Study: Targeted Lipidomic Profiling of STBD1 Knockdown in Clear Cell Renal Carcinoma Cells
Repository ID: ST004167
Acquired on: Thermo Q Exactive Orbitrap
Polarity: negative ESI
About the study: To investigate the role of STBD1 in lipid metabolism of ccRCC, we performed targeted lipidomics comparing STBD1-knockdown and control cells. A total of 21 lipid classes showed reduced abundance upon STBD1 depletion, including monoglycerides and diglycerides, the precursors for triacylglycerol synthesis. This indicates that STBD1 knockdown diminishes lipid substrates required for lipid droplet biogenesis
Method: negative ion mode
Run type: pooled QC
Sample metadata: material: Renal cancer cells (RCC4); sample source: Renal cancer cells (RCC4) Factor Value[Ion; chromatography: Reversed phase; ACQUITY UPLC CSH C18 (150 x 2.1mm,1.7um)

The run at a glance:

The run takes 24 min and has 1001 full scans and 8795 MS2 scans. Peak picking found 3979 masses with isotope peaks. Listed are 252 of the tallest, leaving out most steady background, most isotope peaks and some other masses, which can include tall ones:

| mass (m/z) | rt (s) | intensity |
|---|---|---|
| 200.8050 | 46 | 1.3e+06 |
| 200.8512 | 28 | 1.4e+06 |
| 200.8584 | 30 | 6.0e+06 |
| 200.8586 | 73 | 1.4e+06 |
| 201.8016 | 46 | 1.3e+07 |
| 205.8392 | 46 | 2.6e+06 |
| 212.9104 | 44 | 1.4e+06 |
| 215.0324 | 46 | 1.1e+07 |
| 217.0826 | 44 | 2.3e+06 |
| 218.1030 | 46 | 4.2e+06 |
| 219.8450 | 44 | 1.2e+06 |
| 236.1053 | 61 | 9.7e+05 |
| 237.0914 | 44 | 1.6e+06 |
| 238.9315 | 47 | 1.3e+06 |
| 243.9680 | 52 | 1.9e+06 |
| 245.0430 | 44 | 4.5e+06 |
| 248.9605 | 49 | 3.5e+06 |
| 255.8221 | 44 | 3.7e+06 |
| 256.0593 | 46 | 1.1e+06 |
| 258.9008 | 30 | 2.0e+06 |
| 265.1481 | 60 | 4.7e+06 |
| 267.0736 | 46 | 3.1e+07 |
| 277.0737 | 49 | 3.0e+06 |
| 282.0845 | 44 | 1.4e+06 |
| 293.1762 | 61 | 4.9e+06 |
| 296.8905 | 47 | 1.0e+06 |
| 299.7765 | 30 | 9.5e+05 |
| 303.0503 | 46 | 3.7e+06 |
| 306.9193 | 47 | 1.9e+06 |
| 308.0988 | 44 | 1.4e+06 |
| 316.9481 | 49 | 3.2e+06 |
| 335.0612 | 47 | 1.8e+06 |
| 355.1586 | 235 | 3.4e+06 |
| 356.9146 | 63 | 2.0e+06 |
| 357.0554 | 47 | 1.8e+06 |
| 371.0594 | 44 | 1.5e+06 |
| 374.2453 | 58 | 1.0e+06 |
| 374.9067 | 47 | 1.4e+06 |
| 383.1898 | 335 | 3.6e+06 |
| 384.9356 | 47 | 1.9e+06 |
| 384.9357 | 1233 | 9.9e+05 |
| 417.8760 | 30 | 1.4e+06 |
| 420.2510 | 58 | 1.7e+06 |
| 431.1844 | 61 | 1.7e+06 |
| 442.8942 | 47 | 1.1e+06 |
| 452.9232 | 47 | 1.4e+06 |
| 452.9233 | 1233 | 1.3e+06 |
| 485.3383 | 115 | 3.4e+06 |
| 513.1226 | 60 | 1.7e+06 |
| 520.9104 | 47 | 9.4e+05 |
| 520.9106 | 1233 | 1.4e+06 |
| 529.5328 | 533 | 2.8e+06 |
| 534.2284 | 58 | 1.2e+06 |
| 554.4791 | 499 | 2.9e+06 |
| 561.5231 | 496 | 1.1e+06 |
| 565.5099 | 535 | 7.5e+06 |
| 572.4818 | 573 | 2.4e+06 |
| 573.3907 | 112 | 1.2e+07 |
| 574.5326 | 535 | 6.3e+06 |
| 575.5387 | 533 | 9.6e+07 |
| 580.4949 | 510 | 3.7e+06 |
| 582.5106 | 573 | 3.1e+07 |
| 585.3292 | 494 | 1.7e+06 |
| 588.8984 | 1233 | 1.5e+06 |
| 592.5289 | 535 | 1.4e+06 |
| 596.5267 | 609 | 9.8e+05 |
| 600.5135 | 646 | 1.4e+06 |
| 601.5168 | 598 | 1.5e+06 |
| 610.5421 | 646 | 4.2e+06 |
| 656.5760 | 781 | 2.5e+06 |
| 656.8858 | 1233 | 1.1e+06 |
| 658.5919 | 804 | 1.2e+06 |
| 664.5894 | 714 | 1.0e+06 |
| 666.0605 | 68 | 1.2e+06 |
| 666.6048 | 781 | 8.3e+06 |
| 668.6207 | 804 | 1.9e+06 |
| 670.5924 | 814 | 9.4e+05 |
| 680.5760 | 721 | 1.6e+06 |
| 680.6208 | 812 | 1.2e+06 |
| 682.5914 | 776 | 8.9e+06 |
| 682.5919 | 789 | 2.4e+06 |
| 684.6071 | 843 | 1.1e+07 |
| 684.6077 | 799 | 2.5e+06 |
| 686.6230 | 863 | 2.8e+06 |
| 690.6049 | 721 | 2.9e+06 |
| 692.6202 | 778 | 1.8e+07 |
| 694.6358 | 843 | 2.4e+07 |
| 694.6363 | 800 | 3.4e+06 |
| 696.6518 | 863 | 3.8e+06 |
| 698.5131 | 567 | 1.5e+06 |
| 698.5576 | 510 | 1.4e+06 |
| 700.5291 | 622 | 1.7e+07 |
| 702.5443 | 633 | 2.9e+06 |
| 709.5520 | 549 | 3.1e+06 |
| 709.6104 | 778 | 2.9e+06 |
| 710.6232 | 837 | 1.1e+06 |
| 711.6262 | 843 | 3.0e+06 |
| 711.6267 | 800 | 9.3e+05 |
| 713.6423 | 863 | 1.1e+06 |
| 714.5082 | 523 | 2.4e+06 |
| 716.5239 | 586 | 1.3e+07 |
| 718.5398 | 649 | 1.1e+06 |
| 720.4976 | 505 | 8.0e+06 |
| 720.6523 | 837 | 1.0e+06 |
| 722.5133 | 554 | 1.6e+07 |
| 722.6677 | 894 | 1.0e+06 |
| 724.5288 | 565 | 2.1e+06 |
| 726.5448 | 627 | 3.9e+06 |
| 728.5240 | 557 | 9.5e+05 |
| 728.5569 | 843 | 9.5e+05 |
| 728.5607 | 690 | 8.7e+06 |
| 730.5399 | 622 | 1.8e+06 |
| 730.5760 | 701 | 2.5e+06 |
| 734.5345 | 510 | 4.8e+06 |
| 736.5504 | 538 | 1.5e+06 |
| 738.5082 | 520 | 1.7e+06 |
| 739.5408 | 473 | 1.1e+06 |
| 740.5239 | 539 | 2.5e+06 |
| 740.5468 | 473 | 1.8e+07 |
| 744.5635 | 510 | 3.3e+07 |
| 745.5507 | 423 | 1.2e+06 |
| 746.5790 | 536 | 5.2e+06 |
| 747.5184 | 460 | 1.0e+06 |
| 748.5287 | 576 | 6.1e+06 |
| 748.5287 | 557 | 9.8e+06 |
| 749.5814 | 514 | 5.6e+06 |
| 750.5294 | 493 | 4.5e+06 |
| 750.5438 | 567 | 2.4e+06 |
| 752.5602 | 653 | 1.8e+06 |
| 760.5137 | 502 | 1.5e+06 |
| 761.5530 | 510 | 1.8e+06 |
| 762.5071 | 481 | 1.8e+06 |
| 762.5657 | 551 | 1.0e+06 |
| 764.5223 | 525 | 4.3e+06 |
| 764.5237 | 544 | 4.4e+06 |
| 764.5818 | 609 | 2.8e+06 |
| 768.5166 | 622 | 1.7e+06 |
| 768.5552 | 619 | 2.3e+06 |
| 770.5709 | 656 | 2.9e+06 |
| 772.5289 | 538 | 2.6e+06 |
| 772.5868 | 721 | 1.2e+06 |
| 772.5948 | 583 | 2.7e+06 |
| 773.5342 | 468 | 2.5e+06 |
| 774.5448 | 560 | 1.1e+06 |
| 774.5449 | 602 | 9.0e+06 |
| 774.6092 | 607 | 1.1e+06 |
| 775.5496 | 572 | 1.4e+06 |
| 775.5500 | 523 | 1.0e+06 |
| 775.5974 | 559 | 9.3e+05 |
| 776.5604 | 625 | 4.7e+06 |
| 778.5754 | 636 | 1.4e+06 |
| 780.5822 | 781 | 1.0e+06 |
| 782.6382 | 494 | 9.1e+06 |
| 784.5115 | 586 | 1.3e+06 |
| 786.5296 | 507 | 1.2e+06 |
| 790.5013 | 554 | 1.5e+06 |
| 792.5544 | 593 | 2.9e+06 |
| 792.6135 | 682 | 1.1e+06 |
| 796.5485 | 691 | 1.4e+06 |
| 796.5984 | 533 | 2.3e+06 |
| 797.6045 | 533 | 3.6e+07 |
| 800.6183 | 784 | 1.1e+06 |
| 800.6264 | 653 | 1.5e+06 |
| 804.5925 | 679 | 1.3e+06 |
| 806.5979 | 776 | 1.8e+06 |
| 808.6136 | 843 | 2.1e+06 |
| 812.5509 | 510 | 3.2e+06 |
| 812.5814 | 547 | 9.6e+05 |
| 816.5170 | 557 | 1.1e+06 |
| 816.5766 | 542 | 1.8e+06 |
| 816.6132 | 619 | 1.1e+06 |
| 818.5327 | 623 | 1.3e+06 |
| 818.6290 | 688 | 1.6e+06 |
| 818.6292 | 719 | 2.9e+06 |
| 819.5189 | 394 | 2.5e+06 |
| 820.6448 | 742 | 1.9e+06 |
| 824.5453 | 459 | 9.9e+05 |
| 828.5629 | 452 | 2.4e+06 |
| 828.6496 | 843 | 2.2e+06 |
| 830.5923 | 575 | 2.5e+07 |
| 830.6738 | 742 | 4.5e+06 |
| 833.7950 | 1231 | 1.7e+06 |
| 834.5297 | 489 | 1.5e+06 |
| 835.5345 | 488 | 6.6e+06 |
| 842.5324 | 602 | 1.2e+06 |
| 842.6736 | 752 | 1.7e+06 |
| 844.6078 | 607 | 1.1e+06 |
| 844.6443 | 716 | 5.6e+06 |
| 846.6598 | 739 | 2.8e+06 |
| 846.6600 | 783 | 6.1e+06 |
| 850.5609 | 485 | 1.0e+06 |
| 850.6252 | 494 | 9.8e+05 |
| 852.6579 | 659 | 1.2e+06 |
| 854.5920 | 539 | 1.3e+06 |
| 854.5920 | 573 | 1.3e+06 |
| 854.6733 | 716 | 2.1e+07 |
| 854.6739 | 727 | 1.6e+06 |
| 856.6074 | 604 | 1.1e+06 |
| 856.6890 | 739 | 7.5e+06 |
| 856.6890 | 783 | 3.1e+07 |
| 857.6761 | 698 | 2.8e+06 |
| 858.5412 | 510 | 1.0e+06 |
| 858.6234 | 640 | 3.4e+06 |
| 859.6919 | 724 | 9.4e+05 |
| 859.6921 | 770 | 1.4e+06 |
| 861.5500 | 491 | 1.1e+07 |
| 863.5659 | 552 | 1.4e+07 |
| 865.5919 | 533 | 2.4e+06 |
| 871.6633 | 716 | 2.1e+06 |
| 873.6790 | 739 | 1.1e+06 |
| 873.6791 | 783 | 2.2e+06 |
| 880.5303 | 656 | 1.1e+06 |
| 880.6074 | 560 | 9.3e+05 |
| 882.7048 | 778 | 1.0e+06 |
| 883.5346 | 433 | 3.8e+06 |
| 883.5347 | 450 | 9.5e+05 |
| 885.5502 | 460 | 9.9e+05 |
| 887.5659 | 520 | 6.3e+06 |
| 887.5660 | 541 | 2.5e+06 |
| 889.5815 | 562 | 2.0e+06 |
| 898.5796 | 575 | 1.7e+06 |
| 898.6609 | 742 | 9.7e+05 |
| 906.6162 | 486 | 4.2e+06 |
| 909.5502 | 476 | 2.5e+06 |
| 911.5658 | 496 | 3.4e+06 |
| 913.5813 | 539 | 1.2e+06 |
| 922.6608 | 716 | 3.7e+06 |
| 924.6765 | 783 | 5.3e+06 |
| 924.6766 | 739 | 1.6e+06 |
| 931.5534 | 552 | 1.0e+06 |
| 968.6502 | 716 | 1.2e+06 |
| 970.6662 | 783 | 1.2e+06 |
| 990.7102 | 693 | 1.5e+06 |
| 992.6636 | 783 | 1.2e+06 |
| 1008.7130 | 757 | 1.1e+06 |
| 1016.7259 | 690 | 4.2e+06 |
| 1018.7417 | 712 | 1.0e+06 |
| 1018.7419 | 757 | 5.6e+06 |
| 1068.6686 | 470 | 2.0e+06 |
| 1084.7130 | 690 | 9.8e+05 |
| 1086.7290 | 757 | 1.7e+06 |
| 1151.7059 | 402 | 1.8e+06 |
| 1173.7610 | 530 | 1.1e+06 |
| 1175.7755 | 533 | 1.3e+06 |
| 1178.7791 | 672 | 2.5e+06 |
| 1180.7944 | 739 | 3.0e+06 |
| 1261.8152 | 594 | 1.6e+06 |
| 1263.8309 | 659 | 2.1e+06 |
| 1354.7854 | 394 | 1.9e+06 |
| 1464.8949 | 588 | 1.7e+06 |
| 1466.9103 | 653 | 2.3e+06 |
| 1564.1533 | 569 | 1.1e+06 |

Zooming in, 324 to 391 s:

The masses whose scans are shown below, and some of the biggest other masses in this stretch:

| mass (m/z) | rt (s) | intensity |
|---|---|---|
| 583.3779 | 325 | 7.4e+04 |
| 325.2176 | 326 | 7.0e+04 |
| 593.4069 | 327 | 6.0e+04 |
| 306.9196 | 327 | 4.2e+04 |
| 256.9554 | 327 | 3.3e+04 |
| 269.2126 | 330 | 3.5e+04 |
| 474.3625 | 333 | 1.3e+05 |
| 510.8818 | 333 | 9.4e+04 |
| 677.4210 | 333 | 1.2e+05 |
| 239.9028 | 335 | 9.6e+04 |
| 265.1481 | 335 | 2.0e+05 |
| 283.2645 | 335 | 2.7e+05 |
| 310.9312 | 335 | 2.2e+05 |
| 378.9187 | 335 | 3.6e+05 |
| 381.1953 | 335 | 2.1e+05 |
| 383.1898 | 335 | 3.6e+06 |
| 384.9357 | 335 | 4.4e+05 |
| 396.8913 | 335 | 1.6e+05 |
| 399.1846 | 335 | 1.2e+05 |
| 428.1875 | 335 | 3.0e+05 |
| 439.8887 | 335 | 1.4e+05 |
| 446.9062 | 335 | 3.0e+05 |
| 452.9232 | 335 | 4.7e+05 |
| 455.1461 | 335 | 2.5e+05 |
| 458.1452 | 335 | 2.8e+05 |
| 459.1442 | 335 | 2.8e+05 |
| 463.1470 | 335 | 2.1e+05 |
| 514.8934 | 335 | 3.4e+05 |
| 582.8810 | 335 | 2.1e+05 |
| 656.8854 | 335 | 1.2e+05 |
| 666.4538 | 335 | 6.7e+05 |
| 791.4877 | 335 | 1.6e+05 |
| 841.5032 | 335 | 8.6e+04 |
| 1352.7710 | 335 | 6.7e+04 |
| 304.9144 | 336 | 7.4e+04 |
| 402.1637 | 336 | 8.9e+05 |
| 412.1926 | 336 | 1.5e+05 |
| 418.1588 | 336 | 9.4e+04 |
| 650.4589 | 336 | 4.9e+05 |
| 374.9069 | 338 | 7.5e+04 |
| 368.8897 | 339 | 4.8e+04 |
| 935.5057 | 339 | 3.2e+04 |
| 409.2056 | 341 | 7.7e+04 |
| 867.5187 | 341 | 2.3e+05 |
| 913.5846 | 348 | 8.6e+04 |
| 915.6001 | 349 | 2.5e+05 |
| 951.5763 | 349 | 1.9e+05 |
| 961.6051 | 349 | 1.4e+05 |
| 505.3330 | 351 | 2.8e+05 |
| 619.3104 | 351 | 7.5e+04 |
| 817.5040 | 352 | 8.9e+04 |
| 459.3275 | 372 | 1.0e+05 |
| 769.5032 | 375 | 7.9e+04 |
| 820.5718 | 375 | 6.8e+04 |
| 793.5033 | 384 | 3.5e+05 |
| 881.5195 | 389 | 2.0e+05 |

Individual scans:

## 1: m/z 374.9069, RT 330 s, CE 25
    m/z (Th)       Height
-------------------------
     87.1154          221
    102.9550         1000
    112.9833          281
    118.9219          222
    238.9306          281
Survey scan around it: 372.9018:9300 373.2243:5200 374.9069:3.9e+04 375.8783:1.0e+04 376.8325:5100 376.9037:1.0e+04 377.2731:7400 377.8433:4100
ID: Reads as inorganic or metal-containing ion.

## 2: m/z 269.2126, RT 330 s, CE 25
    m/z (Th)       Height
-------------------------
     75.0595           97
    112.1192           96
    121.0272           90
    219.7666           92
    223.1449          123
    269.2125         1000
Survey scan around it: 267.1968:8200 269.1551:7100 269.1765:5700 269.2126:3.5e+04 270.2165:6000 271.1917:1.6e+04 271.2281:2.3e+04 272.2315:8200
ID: Best ion formula, uncertain: C16H29O3-. This scan alone may not settle the call.

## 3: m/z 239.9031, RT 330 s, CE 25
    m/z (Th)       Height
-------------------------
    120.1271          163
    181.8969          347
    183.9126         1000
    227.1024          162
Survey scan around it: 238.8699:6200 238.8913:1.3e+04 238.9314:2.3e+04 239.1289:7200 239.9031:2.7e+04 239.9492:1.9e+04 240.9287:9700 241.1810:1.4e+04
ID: Reads as inorganic or metal-containing ion.

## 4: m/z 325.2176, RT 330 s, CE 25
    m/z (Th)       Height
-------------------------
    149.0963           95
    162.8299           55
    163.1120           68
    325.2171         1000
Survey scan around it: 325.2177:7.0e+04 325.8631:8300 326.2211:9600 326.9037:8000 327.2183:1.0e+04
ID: Best ion formula, uncertain: C22H29O2-. This scan alone may not settle the call.
Assigned peaks:
149.0963 C10H13O-
163.1120 C11H15O-
325.2171 C22H29O2- (precursor)

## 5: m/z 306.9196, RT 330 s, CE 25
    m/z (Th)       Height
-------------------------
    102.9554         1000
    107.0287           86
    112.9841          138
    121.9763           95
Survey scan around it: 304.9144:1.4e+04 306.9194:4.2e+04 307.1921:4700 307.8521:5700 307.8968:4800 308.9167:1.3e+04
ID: Reads as inorganic or metal-containing ion.

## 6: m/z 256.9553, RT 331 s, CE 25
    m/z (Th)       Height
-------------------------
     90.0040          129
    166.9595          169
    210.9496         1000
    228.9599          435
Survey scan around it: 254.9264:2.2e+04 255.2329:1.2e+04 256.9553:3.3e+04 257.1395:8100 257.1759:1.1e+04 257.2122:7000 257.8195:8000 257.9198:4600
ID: Reads as inorganic or metal-containing ion. This scan alone may not settle the call.

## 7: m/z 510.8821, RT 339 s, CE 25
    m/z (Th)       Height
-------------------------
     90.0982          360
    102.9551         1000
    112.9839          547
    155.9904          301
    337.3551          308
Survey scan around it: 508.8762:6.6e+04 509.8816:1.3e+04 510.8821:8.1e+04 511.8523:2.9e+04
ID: Reads as inorganic or metal-containing ion. This scan alone may not settle the call.

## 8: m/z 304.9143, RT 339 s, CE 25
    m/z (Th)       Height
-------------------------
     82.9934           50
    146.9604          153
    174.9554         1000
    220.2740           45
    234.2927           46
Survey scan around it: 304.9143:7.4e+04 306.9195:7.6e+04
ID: Reads as inorganic or metal-containing ion.

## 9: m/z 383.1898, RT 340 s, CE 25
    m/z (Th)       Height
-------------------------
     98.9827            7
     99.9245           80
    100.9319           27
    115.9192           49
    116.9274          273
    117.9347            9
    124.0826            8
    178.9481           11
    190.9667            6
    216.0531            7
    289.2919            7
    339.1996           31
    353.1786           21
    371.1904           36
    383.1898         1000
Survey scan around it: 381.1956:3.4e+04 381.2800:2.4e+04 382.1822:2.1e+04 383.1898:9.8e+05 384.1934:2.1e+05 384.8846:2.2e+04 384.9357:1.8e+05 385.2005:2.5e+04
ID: Probably not a sample metabolite as such: iron adduct ion, FeC16H38NO3Cl-.

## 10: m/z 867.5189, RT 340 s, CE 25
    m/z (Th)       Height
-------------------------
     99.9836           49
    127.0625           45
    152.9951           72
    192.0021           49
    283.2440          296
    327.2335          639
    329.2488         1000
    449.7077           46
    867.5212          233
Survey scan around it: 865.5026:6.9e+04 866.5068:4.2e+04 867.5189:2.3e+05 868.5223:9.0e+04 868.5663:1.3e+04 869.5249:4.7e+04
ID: phosphatidylglycerol (or its isomer BMP); PG 22:5_22:6; C50H77O10P; [M-H]-. Double-bond positions are not determined.
Assigned peaks:
152.9951 C3H6O5P-
283.2440 C21H31-
327.2335 C22H31O2-
329.2488 C22H33O2-
867.5212 C50H76O10P- (precursor)

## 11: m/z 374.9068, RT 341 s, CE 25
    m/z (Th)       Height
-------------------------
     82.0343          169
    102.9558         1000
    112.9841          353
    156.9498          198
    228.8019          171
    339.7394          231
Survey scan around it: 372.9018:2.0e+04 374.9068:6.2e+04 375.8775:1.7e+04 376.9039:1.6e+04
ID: Reads as inorganic or metal-containing ion.

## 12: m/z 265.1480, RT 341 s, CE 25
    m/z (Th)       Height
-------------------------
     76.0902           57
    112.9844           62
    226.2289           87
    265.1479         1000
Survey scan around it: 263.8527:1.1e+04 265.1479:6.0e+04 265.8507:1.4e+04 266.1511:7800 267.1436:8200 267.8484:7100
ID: Ion formula C12H25O4S-; adduct and structure open. This scan alone may not settle the call.

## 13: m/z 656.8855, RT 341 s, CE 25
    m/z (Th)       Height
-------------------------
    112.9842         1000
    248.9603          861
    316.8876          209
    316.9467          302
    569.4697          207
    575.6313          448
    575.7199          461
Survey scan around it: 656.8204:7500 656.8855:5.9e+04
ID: Reads as inorganic or metal-containing ion.

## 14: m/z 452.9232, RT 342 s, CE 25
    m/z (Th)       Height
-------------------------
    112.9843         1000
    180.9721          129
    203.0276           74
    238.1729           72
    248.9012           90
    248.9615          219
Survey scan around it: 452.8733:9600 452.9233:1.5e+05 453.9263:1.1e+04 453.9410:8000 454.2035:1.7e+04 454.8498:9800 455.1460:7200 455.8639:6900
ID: Reads as inorganic or metal-containing ion.

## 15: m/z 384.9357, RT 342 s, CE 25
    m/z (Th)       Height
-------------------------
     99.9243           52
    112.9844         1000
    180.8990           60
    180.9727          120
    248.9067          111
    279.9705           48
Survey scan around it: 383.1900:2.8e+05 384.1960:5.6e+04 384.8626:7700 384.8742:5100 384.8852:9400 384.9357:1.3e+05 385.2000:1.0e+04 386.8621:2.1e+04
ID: Probably not a sample metabolite as such: salt cluster ion, C6O6F9Na2-.

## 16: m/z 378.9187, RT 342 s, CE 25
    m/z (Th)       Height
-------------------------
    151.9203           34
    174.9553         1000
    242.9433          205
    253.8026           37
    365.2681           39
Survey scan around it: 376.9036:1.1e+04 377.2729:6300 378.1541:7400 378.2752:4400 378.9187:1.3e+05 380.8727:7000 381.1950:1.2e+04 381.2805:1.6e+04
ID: Reads as inorganic or metal-containing ion.

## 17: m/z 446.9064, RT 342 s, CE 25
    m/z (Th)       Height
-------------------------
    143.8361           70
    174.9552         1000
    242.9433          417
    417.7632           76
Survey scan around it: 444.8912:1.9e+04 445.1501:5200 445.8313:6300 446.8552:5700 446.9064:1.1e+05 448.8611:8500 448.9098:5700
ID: Reads as inorganic or metal-containing ion.

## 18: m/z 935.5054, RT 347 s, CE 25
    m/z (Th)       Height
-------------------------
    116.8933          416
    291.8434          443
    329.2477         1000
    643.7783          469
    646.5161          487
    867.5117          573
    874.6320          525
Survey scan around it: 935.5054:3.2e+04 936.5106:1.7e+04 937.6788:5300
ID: Appears at about the same time as scan 10, and together they fit one molecule, C50H77O10P, as [M-H]- there and [M-H+HCOONa]- here. So this ion is probably C51H77NaO12P-.

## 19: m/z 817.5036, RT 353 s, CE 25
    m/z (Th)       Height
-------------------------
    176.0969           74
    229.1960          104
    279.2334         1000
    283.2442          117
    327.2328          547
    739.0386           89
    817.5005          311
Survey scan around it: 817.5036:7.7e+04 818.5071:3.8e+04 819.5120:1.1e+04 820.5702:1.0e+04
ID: Likely formula C46H75O10P ([M-H]-, ion C46H74O10P-). Likely class: Glycerophospholipids.
Assigned peaks:
229.1960 C17H25-
279.2334 C18H31O2-
327.2328 C22H31O2-
817.5005 C46H74O10P- (precursor)

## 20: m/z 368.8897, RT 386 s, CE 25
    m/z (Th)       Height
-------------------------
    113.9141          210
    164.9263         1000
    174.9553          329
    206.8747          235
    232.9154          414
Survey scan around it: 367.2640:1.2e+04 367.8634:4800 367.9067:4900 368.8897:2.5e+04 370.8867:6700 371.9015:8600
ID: Reads as inorganic or metal-containing ion.

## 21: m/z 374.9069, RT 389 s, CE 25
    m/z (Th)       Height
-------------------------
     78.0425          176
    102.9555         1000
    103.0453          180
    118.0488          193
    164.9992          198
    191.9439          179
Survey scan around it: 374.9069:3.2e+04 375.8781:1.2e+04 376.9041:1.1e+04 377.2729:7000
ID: Probably not a sample metabolite as such: salt cluster ion, C5H5O10ClNa5-. This scan alone may not settle the call.

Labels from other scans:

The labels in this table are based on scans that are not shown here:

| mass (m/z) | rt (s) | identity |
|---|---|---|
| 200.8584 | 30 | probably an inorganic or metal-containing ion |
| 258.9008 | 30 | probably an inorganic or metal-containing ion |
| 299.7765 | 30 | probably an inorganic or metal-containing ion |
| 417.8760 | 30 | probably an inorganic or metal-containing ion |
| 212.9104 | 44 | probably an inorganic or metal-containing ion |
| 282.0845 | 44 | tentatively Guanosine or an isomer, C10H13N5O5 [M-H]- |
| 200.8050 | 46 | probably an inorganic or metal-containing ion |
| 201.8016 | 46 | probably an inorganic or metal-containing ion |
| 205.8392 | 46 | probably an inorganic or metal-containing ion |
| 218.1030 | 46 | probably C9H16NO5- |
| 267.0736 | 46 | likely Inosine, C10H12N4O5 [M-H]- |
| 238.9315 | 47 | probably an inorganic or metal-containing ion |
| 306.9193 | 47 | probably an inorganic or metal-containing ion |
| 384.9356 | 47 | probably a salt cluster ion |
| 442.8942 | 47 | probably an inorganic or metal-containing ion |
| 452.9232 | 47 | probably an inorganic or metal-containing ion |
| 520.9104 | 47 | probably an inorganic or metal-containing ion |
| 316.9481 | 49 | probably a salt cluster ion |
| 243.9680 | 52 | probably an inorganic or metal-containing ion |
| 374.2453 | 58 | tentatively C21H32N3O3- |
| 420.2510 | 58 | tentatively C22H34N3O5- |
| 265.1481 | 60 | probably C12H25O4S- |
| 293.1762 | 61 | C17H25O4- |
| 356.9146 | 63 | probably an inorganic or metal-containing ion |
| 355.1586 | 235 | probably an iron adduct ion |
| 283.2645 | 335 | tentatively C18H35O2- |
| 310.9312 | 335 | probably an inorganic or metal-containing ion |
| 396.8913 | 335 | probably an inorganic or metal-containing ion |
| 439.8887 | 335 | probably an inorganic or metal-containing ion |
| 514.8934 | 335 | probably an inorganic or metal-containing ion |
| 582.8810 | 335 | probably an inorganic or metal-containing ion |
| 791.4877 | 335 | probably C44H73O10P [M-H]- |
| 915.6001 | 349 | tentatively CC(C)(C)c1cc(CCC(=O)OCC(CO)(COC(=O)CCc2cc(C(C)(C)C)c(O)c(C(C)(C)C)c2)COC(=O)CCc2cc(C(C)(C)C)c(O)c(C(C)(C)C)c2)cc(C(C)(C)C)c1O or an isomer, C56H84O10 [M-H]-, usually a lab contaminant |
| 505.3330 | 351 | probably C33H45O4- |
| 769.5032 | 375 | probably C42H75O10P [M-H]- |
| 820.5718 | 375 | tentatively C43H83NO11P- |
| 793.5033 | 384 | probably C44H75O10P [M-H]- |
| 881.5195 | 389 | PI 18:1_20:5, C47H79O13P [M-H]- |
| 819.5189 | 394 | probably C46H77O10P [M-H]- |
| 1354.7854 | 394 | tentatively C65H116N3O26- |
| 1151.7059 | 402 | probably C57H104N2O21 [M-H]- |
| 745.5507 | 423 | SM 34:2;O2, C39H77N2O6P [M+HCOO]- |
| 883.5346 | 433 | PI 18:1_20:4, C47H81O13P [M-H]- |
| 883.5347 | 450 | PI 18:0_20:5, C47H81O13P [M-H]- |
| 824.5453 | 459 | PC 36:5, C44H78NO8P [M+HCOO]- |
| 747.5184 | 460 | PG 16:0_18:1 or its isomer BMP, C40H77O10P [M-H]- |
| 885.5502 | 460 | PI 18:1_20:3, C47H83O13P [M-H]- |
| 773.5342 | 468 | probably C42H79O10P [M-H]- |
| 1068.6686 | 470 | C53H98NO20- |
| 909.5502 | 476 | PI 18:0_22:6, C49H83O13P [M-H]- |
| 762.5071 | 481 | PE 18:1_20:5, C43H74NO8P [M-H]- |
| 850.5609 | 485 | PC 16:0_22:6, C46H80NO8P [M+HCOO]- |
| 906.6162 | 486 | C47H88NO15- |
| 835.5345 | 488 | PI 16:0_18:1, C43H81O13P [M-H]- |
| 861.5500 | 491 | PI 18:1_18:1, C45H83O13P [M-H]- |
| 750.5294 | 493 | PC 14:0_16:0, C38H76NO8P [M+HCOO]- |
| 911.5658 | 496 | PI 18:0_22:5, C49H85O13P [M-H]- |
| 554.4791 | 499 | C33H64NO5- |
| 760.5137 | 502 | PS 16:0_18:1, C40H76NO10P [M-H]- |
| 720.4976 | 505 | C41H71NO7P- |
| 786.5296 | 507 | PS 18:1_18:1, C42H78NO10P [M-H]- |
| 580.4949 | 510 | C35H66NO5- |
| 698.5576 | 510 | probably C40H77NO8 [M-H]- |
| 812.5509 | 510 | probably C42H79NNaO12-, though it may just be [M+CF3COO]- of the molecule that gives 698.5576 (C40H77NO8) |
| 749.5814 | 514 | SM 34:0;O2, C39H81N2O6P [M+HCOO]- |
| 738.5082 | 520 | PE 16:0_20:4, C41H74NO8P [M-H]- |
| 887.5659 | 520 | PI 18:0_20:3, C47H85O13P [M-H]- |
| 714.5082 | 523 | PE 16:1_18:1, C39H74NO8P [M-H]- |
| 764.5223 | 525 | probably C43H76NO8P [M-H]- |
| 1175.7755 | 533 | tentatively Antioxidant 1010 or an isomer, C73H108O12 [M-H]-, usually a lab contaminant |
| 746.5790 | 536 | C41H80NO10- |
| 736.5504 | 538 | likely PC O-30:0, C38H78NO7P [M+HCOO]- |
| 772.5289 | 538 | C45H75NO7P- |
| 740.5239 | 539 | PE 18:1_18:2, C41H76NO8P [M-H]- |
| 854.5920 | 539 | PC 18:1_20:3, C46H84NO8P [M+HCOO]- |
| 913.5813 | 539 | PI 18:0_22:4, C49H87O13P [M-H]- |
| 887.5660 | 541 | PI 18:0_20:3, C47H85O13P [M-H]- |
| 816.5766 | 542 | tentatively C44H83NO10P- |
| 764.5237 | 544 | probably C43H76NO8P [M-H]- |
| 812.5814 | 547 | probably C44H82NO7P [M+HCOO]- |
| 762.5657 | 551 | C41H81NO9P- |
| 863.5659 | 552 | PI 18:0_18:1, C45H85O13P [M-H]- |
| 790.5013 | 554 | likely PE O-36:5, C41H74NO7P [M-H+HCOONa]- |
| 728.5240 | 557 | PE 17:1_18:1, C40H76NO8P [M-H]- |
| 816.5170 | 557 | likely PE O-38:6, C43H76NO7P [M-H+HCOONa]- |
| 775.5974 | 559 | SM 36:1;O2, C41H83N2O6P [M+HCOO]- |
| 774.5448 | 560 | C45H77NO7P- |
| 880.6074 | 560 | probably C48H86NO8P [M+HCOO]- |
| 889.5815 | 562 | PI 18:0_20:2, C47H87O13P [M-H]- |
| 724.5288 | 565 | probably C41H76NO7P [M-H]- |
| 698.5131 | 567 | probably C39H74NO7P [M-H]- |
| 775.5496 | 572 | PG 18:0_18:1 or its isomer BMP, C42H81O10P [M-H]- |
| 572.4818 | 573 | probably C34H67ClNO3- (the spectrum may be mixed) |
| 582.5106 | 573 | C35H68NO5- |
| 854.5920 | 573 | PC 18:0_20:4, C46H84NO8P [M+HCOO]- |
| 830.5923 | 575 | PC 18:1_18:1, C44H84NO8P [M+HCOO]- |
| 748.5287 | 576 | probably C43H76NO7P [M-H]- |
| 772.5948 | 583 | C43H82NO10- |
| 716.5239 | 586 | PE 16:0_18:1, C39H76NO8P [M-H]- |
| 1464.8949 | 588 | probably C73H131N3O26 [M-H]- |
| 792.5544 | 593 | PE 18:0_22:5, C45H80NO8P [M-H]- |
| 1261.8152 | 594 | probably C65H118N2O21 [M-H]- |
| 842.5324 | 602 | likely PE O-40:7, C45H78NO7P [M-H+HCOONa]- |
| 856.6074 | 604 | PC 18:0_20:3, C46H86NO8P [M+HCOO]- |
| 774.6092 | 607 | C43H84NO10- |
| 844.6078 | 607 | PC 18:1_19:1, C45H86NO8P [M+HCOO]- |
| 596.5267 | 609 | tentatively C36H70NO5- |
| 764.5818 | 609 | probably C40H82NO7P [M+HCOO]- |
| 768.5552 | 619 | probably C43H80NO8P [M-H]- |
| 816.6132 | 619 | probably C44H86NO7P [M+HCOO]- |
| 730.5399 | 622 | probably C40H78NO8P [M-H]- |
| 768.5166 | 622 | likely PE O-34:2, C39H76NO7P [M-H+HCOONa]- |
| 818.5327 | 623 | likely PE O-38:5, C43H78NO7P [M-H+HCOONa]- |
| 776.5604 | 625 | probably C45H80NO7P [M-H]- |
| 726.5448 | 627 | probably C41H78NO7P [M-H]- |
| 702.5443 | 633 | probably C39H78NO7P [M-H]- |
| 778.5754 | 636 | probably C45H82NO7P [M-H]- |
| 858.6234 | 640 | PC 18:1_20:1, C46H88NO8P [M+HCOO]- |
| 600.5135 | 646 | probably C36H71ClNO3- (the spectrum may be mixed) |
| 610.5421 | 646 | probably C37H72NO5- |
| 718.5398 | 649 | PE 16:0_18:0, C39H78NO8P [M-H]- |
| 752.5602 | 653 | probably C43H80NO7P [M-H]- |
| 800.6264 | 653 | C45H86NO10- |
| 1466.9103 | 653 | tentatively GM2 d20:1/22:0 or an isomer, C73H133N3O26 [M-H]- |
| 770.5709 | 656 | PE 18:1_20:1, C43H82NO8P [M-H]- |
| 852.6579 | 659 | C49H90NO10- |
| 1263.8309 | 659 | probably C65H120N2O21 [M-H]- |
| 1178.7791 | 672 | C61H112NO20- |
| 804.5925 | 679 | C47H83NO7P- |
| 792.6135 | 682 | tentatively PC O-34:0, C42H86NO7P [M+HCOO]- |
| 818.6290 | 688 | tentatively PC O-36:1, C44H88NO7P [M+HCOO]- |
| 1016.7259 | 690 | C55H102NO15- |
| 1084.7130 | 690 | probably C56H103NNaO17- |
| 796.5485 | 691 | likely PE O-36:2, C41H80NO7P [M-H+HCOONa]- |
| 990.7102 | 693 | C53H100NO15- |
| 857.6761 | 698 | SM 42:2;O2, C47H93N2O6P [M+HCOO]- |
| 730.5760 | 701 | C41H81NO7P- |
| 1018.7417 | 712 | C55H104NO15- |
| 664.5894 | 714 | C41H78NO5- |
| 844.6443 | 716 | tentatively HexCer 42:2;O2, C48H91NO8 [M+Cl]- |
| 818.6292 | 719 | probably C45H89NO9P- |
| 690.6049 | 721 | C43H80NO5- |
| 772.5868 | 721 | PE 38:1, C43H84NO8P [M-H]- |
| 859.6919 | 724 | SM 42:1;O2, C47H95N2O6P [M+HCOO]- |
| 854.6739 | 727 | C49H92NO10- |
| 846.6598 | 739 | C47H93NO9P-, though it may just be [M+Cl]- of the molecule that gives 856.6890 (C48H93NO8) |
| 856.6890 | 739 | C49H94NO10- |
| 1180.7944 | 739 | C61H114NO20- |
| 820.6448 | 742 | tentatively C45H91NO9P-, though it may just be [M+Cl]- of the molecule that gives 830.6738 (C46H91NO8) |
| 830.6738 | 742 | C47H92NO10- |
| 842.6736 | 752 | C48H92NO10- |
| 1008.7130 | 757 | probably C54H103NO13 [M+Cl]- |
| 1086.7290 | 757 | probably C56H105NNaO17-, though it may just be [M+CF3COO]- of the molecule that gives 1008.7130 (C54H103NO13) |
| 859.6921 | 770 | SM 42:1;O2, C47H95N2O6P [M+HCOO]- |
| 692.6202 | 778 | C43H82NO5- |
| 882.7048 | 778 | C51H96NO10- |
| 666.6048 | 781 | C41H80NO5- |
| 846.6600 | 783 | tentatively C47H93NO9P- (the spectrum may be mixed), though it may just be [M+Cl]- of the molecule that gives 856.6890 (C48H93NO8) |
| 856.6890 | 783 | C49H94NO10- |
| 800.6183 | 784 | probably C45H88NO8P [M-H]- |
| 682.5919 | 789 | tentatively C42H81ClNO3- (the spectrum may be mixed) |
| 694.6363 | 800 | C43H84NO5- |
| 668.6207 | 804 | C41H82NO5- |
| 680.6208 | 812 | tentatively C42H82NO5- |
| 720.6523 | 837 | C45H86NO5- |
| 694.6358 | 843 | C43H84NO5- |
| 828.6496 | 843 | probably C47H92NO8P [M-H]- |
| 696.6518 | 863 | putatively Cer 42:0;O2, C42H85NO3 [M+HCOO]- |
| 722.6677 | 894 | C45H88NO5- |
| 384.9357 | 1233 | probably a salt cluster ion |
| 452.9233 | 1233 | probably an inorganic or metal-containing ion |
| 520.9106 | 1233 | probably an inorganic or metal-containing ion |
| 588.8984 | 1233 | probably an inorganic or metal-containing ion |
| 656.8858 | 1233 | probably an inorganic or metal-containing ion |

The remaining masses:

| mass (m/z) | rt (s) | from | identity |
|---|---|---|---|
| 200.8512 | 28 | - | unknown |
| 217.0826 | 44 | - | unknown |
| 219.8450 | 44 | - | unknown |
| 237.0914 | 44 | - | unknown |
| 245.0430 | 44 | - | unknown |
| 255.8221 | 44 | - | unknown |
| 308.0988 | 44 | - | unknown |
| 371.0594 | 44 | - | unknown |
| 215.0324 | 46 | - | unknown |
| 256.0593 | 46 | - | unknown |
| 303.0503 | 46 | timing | probably [M+Cl]- of the molecule that gives 267.0736 (likely Inosine) |
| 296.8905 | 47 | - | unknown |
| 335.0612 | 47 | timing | probably [M-H+HCOONa]- of the molecule that gives 267.0736 (likely Inosine) |
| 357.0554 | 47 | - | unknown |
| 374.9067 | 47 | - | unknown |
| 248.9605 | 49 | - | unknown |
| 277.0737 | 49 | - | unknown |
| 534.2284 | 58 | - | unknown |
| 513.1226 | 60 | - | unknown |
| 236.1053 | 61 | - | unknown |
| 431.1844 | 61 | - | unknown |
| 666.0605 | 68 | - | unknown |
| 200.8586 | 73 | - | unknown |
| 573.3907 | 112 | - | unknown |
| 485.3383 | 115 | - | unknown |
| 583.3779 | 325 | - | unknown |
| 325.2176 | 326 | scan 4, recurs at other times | tentatively C22H29O2- (perhaps background, or a peak's tail) |
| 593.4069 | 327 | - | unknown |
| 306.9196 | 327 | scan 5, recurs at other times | probably an inorganic or metal-containing ion (perhaps background, or a peak's tail) |
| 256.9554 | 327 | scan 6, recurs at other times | probably an inorganic or metal-containing ion (perhaps background, or a peak's tail) |
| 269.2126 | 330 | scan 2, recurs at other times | tentatively C16H29O3- (perhaps background, or a peak's tail) |
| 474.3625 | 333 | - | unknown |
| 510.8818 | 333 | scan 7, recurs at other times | probably an inorganic or metal-containing ion (perhaps background, or a peak's tail) |
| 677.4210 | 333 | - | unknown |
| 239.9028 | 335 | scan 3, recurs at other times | probably an inorganic or metal-containing ion (perhaps background, or a peak's tail) |
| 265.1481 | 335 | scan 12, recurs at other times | probably C12H25O4S- (perhaps background, or a peak's tail) |
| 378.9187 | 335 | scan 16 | probably an inorganic or metal-containing ion |
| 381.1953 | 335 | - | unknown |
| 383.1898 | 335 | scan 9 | probably an iron adduct ion |
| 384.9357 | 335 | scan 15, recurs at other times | probably a salt cluster ion (perhaps background, or a peak's tail) |
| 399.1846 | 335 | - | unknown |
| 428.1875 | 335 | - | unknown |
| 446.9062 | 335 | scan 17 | probably an inorganic or metal-containing ion |
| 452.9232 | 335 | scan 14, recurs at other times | probably an inorganic or metal-containing ion (perhaps background, or a peak's tail) |
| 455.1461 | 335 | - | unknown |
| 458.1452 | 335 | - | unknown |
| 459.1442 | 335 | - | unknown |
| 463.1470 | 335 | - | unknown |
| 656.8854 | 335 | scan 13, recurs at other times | probably an inorganic or metal-containing ion (perhaps background, or a peak's tail) |
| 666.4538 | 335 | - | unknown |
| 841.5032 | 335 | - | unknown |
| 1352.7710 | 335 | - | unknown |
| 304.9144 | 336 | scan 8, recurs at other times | probably an inorganic or metal-containing ion (perhaps background, or a peak's tail) |
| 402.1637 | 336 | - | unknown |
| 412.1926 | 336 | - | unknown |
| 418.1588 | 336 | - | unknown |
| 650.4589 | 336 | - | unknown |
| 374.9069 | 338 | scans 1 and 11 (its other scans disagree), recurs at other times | probably an inorganic or metal-containing ion (perhaps background, or a peak's tail) |
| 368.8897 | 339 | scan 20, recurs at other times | probably an inorganic or metal-containing ion (perhaps background, or a peak's tail) |
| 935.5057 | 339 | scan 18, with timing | probably [M-H+HCOONa]- of the molecule that gives 867.5187 (PG 22:5_22:6 or its isomer BMP) |
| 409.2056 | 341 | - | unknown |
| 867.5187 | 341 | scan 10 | PG 22:5_22:6 or its isomer BMP, C50H77O10P [M-H]- |
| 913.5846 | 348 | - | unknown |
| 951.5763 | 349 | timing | probably [M+Cl]- of the molecule that gives 915.6001 (C56H84O10), usually a lab contaminant |
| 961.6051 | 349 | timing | probably [M+HCOO]- of the molecule that gives 915.6001 (C56H84O10), usually a lab contaminant |
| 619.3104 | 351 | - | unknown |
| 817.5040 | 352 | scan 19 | probably C46H75O10P [M-H]- |
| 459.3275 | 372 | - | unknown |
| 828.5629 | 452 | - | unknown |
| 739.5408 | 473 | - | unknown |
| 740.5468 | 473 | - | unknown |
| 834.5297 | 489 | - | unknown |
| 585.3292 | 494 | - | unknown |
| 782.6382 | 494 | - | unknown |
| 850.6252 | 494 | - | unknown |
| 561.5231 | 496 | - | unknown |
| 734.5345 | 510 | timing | probably [M+Cl]- of the molecule that gives 698.5576 (C40H77NO8) |
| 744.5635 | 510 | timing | probably [M+HCOO]- of the molecule that gives 698.5576 (C40H77NO8) |
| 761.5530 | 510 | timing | probably [M+NO3]- of the molecule that gives 698.5576 (C40H77NO8) |
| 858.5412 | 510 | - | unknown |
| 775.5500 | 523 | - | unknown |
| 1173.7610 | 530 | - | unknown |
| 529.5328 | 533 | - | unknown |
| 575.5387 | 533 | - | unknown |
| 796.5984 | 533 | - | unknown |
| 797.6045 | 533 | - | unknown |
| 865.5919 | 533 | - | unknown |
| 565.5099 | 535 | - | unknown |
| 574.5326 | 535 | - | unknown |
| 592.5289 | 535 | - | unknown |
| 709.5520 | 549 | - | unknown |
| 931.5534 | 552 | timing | probably [M-H+HCOONa]- of the molecule that gives 863.5659 (PI 18:0_18:1) |
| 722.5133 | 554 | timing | probably [M-H]- of the molecule that gives 790.5013 (likely PE O-36:5) |
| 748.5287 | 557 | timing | probably [M-H]- of the molecule that gives 816.5170 (likely PE O-38:6) |
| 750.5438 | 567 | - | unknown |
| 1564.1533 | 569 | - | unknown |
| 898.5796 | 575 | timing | probably [M+HCOO+HCOONa]- of the molecule that gives 830.5923 (PC 18:1_18:1) |
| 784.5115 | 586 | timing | probably [M-H+HCOONa]- of the molecule that gives 716.5239 (PE 16:0_18:1) |
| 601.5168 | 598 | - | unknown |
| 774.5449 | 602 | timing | probably [M-H]- of the molecule that gives 842.5324 (likely PE O-40:7) |
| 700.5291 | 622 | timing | probably [M-H]- of the molecule that gives 768.5166 (likely PE O-34:2) |
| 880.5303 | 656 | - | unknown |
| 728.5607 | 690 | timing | probably [M-H]- of the molecule that gives 796.5485 (likely PE O-36:2) |
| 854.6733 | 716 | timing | probably [M+HCOO]- of the molecule that gives 844.6443 (tentatively HexCer 42:2;O2) |
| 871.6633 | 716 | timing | probably [M+NO3]- of the molecule that gives 844.6443 (tentatively HexCer 42:2;O2) |
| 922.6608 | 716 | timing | probably [M+CF3COO]- of the molecule that gives 844.6443 (tentatively HexCer 42:2;O2) |
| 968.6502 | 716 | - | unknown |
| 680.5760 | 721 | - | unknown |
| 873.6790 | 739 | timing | probably [M+NO3]- of the molecule that gives 856.6890 (C48H93NO8) |
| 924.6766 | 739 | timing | probably [M+HCOO+HCOONa]- of the molecule that gives 856.6890 (C48H93NO8) |
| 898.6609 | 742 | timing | probably [M+HCOO+HCOONa]- of the molecule that gives 830.6738 (C46H91NO8) |
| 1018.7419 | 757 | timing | probably [M+HCOO]- of the molecule that gives 1008.7130 (C54H103NO13) |
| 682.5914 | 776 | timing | probably [M+Cl]- of the molecule that gives 692.6202 (C42H81NO3) |
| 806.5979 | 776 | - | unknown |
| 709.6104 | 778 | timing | probably [M+NO3]- of the molecule that gives 692.6202 (C42H81NO3) |
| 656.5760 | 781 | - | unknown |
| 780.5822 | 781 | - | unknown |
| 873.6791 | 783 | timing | probably [M+NO3]- of the molecule that gives 856.6890 (C48H93NO8) |
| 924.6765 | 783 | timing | probably [M+HCOO+HCOONa]- of the molecule that gives 856.6890 (C48H93NO8) |
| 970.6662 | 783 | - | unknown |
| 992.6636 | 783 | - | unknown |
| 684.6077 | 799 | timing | probably [M+Cl]- of the molecule that gives 694.6363 (C42H83NO3) |
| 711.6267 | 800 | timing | probably [M+NO3]- of the molecule that gives 694.6363 (C42H83NO3) |
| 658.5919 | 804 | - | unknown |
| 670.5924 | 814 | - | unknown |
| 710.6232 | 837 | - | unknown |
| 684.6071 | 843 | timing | probably [M+Cl]- of the molecule that gives 694.6358 (C42H83NO3) |
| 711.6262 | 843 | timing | probably [M+NO3]- of the molecule that gives 694.6358 (C42H83NO3) |
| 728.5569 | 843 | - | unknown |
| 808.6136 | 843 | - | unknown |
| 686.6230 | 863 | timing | probably [M+Cl]- of the molecule that gives 696.6518 (putatively Cer 42:0;O2) |
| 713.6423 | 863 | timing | probably [M+NO3]- of the molecule that gives 696.6518 (putatively Cer 42:0;O2) |
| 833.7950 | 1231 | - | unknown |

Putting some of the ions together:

- At 46 s, 3 masses probably come from one molecule, likely Inosine (C10H12N4O5): 267.0736 [M-H]-, 303.0503 [M+Cl]- and 335.0612 [M-H+HCOONa]-.
- At 341 s, 2 masses probably come from one molecule, PG 22:5_22:6 or its isomer BMP (C50H77O10P): 867.5187 [M-H]- and 935.5057 [M-H+HCOONa]-.
- At 349 s, 3 masses probably come from one molecule, tentatively CC(C)(C)c1cc(CCC(=O)OCC(CO)(COC(=O)CCc2cc(C(C)(C)C)c(O)c(C(C)(C)C)c2)COC(=O)CCc2cc(C(C)(C)C)c(O)c(C(C)(C)C)c2)cc(C(C)(C)C)c1O or an isomer (C56H84O10), usually a lab contaminant: 915.6001 [M-H]-, 961.6051 [M+HCOO]- and 951.5763 [M+Cl]-.
- At 510 s, 4 masses probably come from one molecule, C40H77NO8: 698.5576 [M-H]-, 744.5635 [M+HCOO]-, 734.5345 [M+Cl]- and 761.5530 [M+NO3]-.
- At 552 s, 2 masses probably come from one molecule, PI 18:0_18:1 (C45H85O13P): 863.5659 [M-H]- and 931.5534 [M-H+HCOONa]-.
- At 554 s, 2 masses probably come from one molecule, likely PE O-36:5 (C41H74NO7P): 790.5013 [M-H+HCOONa]- and 722.5133 [M-H]-.
- At 557 s, 2 masses probably come from one molecule, likely PE O-38:6 (C43H76NO7P): 816.5170 [M-H+HCOONa]- and 748.5287 [M-H]-.
- At 575 s, 2 masses probably come from one molecule, PC 18:1_18:1 (C44H84NO8P): 830.5923 [M+HCOO]- and 898.5796 [M+HCOO+HCOONa]-.
- At 586 s, 2 masses probably come from one molecule, PE 16:0_18:1 (C39H76NO8P): 716.5239 [M-H]- and 784.5115 [M-H+HCOONa]-.
- At 602 s, 2 masses probably come from one molecule, likely PE O-40:7 (C45H78NO7P): 842.5324 [M-H+HCOONa]- and 774.5449 [M-H]-.
- At 622 s, 2 masses probably come from one molecule, likely PE O-34:2 (C39H76NO7P): 768.5166 [M-H+HCOONa]- and 700.5291 [M-H]-.
- At 691 s, 2 masses probably come from one molecule, likely PE O-36:2 (C41H80NO7P): 796.5485 [M-H+HCOONa]- and 728.5607 [M-H]-.
- At 716 s, 4 masses probably come from one molecule, tentatively HexCer 42:2;O2 (C48H91NO8): 844.6443 [M+Cl]-, 854.6733 [M+HCOO]-, 871.6633 [M+NO3]- and 922.6608 [M+CF3COO]-.
- At 739 s, 3 masses probably come from one molecule, C48H93NO8: 856.6890 [M+HCOO]-, 873.6790 [M+NO3]- and 924.6766 [M+HCOO+HCOONa]-.
- At 742 s, 2 masses probably come from one molecule, C46H91NO8: 830.6738 [M+HCOO]- and 898.6609 [M+HCOO+HCOONa]-.
- At 757 s, 2 masses probably come from one molecule, C54H103NO13: 1008.7130 [M+Cl]- and 1018.7419 [M+HCOO]-.
- At 778 s, 3 masses probably come from one molecule, C42H81NO3: 692.6202 [M+HCOO]-, 682.5914 [M+Cl]- and 709.6104 [M+NO3]-.
- At 783 s, 3 masses probably come from one molecule, C48H93NO8: 856.6890 [M+HCOO]-, 873.6791 [M+NO3]- and 924.6765 [M+HCOO+HCOONa]-.
- At 800 s, 3 masses probably come from one molecule, C42H83NO3: 694.6363 [M+HCOO]-, 684.6077 [M+Cl]- and 711.6267 [M+NO3]-.
- At 843 s, 3 masses probably come from one molecule, C42H83NO3: 694.6358 [M+HCOO]-, 684.6071 [M+Cl]- and 711.6262 [M+NO3]-.
- At 863 s, 3 masses probably come from one molecule, putatively Cer 42:0;O2 (C42H85NO3): 696.6518 [M+HCOO]-, 686.6230 [M+Cl]- and 713.6423 [M+NO3]-.